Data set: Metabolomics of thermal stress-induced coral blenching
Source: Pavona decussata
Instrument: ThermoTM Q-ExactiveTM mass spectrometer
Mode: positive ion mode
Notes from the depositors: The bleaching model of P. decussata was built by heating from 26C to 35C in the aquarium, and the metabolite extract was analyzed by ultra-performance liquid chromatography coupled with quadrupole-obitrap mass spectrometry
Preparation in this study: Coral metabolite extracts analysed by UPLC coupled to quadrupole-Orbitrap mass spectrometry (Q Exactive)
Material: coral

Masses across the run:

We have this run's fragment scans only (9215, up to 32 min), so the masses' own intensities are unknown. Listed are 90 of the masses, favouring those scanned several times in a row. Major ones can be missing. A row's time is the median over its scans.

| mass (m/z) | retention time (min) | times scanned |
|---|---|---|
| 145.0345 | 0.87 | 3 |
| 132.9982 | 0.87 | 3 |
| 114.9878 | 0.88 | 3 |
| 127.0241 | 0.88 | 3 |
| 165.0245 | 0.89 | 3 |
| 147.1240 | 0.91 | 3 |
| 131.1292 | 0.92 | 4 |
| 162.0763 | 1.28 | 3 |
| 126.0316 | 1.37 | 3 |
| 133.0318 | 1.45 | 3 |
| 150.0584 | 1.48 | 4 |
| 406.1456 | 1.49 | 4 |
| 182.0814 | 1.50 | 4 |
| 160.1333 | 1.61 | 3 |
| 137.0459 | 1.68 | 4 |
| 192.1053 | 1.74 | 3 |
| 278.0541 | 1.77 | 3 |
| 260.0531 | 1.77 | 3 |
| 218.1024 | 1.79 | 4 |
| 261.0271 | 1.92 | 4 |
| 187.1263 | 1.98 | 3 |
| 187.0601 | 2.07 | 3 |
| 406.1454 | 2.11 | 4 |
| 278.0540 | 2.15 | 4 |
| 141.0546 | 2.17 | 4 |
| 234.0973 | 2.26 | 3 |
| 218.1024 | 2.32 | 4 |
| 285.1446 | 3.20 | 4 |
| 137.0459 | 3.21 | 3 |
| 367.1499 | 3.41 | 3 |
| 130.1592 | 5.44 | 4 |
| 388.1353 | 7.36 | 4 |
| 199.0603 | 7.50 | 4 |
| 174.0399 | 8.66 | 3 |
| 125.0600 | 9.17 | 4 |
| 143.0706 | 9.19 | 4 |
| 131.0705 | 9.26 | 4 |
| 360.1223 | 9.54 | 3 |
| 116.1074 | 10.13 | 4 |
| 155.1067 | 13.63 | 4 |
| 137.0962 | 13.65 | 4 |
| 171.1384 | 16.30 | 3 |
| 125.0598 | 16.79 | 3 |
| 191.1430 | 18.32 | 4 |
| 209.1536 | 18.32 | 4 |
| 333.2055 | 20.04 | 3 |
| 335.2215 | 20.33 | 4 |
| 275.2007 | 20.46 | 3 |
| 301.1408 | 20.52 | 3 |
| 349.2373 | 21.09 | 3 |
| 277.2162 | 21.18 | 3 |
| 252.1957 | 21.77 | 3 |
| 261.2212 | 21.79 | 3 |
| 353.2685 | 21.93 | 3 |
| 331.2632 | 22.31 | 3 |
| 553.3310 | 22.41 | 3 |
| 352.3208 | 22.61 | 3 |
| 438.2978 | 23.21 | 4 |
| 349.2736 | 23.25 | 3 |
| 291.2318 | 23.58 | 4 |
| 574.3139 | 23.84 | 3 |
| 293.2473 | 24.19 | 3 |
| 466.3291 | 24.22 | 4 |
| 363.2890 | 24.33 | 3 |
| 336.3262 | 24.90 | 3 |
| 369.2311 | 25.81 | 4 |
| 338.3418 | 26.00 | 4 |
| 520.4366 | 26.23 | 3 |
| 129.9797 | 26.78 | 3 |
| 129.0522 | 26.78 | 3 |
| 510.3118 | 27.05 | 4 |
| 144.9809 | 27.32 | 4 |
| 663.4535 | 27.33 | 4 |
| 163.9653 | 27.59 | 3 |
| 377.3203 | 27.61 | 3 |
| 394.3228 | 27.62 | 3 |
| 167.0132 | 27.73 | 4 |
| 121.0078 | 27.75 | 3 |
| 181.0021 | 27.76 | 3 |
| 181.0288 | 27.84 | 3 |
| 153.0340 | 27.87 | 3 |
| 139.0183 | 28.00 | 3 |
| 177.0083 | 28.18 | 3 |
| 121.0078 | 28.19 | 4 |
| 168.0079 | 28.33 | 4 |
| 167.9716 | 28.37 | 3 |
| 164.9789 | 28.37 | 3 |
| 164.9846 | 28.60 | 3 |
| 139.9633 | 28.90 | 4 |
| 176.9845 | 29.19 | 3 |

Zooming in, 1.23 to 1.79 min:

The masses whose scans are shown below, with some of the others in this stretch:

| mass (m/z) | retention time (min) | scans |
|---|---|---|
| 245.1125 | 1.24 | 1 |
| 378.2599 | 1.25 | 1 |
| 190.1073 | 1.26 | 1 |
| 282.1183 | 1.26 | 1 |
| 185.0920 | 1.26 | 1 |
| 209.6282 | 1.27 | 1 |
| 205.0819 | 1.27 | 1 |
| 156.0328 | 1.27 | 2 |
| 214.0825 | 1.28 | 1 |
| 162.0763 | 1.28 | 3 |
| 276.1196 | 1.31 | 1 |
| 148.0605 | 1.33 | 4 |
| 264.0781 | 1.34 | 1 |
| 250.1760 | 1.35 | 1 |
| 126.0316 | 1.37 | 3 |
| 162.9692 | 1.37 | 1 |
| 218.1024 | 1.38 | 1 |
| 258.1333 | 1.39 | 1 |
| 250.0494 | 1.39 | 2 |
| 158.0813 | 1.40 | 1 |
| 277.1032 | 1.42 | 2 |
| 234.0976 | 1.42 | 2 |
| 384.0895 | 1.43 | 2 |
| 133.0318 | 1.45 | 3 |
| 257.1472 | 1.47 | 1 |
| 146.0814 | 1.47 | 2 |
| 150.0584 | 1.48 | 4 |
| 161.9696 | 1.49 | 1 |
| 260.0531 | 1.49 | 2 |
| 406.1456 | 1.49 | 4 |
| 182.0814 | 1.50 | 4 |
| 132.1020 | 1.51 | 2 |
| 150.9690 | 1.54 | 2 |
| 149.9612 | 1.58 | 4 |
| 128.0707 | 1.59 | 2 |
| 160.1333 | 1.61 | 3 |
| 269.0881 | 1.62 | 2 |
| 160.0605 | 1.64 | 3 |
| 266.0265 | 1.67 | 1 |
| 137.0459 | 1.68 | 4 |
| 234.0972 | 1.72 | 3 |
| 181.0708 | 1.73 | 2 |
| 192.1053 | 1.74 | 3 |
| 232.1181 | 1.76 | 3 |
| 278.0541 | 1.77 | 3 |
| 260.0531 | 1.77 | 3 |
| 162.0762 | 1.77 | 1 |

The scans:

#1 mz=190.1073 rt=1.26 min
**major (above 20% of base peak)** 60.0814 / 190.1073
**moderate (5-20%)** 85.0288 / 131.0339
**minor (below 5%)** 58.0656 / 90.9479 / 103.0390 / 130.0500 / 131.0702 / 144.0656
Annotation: Ion formula C8H16NO4+; adduct and structure open.

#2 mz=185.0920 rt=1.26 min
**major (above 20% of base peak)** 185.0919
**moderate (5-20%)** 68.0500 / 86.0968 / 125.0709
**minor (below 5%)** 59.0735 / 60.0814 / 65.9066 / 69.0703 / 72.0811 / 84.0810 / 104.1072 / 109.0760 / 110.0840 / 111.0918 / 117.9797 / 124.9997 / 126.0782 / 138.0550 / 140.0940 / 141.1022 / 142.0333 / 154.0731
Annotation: Ion formula C8H13N2O3+; adduct and structure open.
Possible structures for C8H12N2O3 [M+H]+ (probability): COC(C(=O)[O-])c1cn(C)c[n+]1C: 0.27; not listed: 0.73

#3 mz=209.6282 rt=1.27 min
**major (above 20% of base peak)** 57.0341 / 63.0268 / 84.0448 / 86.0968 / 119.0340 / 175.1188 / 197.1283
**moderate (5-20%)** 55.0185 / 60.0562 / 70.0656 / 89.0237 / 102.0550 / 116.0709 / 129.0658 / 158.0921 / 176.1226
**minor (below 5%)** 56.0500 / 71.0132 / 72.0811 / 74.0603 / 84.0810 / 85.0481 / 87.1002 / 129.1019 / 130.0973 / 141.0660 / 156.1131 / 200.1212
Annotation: No confident match or formula.

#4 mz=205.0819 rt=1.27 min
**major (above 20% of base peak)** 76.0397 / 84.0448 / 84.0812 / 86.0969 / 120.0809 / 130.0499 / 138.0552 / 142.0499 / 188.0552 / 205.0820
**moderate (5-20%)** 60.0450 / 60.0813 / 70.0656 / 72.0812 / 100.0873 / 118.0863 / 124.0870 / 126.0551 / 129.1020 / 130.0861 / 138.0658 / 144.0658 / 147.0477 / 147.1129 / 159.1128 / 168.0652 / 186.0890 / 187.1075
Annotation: Likely formula C7H12N2O5 ([M+H]+, ion C7H13N2O5+). Class: Carboxylic acids and derivatives.
Possible structures for C7H12N2O5 [M+H]+ (probability): Glutamylglycine, NC(CCC(=O)NCC(=O)O)C(=O)O: 0.21; not listed: 0.79

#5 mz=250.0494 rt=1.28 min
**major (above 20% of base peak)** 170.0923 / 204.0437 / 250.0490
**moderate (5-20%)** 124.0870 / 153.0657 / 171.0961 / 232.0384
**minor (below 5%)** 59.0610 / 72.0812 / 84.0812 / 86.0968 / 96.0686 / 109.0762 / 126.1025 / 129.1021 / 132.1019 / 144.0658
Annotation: Likely formula C7H11N3O5S ([M+H]+, ion C7H12N3O5S+).
Possible structures for C7H11N3O5S [M+H]+ (probability): Cn1cnc(CC(NS(=O)(=O)O)C(=O)O)c1 (in silico): 0.16; Cn1cncc1CC(NS(=O)(=O)O)C(=O)O (in silico): 0.05; not listed: 0.79

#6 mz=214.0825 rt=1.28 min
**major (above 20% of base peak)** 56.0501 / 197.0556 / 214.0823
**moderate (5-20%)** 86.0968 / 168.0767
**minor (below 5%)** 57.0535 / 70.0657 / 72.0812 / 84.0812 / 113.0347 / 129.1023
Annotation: Likely formula C8H11N3O4 ([M+H]+, ion C8H12N3O4+).

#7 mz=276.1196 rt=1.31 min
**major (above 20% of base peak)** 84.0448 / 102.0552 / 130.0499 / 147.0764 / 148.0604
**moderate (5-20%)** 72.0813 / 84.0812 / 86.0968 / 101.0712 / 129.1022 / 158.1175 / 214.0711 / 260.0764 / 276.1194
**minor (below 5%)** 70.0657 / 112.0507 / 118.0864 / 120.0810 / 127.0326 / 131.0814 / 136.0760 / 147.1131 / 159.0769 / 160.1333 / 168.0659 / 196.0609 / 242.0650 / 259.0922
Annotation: Ion formula C10H18N3O6+; adduct and structure open.

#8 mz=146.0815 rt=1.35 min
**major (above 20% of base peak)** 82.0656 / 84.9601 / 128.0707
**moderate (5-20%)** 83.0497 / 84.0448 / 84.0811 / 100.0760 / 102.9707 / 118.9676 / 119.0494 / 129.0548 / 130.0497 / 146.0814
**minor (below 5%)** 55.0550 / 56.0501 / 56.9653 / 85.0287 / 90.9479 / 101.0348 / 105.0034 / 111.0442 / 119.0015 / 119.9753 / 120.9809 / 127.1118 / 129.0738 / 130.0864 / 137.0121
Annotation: Likely formula C6H11NO3 ([M+H]+, ion C6H12NO3+).

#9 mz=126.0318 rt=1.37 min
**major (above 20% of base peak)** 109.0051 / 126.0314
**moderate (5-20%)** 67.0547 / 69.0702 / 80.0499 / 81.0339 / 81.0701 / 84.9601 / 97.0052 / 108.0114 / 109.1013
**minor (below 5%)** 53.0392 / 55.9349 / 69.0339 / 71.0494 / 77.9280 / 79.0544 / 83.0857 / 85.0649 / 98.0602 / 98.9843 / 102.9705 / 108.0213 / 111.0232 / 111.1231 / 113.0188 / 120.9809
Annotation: Ion formula C2H9NO3P+; adduct and structure open.

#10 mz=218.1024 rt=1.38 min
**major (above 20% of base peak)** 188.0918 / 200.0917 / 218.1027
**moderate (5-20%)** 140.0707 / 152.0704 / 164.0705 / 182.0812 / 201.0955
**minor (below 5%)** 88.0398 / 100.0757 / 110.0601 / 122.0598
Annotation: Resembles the [M+H]+ spectrum of a known compound (CCCNC(C=O)C(O)C(O)C(O)CO, m/z 222.1336); the precursor differs by -H4. Ion C9H16NO5+, neutral C9H15NO5. The scaffold is a hypothesis.

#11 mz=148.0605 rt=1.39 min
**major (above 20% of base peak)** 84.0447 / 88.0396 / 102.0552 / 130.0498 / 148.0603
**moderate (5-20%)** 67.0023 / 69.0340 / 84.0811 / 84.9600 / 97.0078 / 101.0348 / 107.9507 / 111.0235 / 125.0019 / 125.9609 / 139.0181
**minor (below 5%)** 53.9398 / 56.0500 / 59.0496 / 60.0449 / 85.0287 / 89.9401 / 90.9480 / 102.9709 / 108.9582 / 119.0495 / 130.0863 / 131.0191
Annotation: Ion formula C5H10NO4+; adduct and structure open.

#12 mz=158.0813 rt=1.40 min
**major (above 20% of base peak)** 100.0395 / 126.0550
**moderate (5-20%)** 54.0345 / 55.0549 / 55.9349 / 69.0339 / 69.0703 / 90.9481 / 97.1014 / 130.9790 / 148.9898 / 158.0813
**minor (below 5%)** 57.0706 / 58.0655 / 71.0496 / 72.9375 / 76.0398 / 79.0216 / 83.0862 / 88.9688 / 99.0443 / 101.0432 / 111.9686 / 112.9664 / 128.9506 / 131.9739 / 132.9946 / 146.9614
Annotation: Ion formula C7H12NO3+; adduct and structure open.
Possible structures for C7H11NO3 [M+H]+ (probability): COCCOC(=O)CCC#N (in silico): 0.07; 1-(1-methoxyethyl)pyrrole-2,5-diol, COC(C)n1c(O)ccc1O: 0.03; not listed: 0.90

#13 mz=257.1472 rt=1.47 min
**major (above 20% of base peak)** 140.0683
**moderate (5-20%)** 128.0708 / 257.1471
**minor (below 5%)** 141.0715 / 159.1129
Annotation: Ion formula C10H22N2NaO4+; adduct and structure open.

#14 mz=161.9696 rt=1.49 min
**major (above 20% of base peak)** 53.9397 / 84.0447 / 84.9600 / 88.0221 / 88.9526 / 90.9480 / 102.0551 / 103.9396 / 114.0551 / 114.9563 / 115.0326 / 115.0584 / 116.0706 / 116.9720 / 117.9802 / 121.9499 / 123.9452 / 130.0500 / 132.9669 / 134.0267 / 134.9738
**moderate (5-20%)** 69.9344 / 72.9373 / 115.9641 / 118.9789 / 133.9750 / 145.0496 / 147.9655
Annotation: Likely inorganic or metal-containing ion.

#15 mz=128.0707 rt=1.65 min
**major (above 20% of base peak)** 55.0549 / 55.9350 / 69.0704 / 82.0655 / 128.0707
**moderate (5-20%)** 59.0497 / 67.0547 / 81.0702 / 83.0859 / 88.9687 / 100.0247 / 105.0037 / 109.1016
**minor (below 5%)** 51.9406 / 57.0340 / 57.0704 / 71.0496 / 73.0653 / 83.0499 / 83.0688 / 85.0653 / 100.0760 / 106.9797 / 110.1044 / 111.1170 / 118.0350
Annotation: Ion formula C6H10NO2+; adduct and structure open.
Possible structures for C6H9NO2 [M+H]+ (probability): 2,3,4,5-tetrahydropyridine-2-carboxylic acid, O=C(O)C1CCCC=N1: 0.14; 4-methyl-2,3-dihydro-1H-pyrrole-2-carboxylic acid, CC1=CNC(C(=O)O)C1: 0.13; not listed: 0.73

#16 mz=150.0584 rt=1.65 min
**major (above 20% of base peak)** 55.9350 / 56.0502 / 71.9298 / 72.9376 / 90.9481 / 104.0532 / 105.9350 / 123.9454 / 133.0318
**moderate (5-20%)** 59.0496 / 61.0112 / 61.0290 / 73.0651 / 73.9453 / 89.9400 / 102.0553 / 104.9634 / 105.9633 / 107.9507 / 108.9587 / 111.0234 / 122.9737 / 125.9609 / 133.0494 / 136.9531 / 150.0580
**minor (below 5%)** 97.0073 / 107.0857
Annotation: Neutral losses: NH3 to 133.0318, CH2O2 to 104.0532, CH4S to 102.0553. Ion formula C5H12NO2S+; adduct and structure open. Some main peaks are unassigned, so the spectrum may be mixed.

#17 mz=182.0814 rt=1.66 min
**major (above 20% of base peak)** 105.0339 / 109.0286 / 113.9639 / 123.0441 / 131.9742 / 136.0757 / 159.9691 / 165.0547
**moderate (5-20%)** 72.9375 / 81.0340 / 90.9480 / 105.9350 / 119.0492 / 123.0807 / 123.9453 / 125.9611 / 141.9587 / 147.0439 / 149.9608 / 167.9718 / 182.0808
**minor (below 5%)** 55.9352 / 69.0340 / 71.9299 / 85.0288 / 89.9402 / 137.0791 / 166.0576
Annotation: Likely formula C9H11NO3 ([M+H]+, ion C9H12NO3+).
Possible structures for C9H11NO3 [M+H]+ (probability): Tyrosine, NC(Cc1ccc(O)cc1)C(=O)O: 0.36; o-Tyrosine, NC(Cc1ccccc1O)C(=O)O: 0.06; not listed: 0.58

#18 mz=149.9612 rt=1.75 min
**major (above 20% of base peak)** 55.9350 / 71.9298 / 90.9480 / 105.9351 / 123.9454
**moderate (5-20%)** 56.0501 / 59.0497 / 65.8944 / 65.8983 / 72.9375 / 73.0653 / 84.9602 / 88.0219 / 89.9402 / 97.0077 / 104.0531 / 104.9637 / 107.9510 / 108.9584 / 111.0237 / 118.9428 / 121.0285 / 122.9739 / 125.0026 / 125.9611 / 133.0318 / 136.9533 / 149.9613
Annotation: Likely inorganic or metal-containing ion.

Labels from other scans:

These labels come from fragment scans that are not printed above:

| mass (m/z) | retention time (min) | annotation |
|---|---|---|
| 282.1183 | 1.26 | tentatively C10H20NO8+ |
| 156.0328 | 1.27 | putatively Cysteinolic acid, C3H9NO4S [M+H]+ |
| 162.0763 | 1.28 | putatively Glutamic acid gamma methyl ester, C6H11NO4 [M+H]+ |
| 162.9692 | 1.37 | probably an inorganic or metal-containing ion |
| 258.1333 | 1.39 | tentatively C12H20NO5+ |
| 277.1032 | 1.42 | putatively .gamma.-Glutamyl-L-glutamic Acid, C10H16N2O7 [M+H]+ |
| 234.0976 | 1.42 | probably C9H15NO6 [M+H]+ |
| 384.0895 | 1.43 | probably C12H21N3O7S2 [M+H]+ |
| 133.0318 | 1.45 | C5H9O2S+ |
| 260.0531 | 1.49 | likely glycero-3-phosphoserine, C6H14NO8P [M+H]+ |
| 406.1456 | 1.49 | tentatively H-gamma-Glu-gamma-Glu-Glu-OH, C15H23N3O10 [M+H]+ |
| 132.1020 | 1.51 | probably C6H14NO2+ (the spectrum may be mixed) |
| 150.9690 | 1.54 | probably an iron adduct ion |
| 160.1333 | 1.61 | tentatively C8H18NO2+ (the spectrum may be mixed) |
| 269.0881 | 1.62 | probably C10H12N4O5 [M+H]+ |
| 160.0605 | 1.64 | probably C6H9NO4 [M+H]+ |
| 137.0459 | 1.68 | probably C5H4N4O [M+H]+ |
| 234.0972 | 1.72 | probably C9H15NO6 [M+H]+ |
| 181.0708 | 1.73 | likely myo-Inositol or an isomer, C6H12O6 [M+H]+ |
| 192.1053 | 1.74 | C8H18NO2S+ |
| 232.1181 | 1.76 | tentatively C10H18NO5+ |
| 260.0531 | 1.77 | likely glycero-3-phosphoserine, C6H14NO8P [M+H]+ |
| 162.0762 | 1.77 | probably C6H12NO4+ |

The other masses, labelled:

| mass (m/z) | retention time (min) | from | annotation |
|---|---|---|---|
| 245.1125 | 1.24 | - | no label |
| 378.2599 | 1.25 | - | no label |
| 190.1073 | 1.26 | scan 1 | C8H16NO4+ |
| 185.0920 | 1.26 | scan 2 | C8H13N2O3+ |
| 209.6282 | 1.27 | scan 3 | no label |
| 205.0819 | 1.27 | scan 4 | probably C7H12N2O5 [M+H]+ |
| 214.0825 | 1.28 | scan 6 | probably C8H11N3O4 [M+H]+ |
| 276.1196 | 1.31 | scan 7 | C10H18N3O6+ |
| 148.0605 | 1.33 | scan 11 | C5H10NO4+ |
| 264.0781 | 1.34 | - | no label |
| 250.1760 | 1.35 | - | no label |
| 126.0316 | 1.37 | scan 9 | C2H9NO3P+ |
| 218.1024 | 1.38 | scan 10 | probably C9H15NO5 [M+H]+ |
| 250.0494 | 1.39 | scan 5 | probably C7H11N3O5S [M+H]+ |
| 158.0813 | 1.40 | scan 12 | C7H12NO3+ |
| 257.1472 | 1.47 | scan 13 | C10H22N2NaO4+ |
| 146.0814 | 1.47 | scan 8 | probably C6H11NO3 [M+H]+ |
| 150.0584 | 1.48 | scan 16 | probably C5H12NO2S+ (the spectrum may be mixed) |
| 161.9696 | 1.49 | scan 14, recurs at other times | probably an inorganic or metal-containing ion (perhaps background, or a peak's tail) |
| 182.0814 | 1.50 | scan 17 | probably C9H11NO3 [M+H]+ |
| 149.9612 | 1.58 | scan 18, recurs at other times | probably an inorganic or metal-containing ion (perhaps background, or a peak's tail) |
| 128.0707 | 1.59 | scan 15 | C6H10NO2+ |
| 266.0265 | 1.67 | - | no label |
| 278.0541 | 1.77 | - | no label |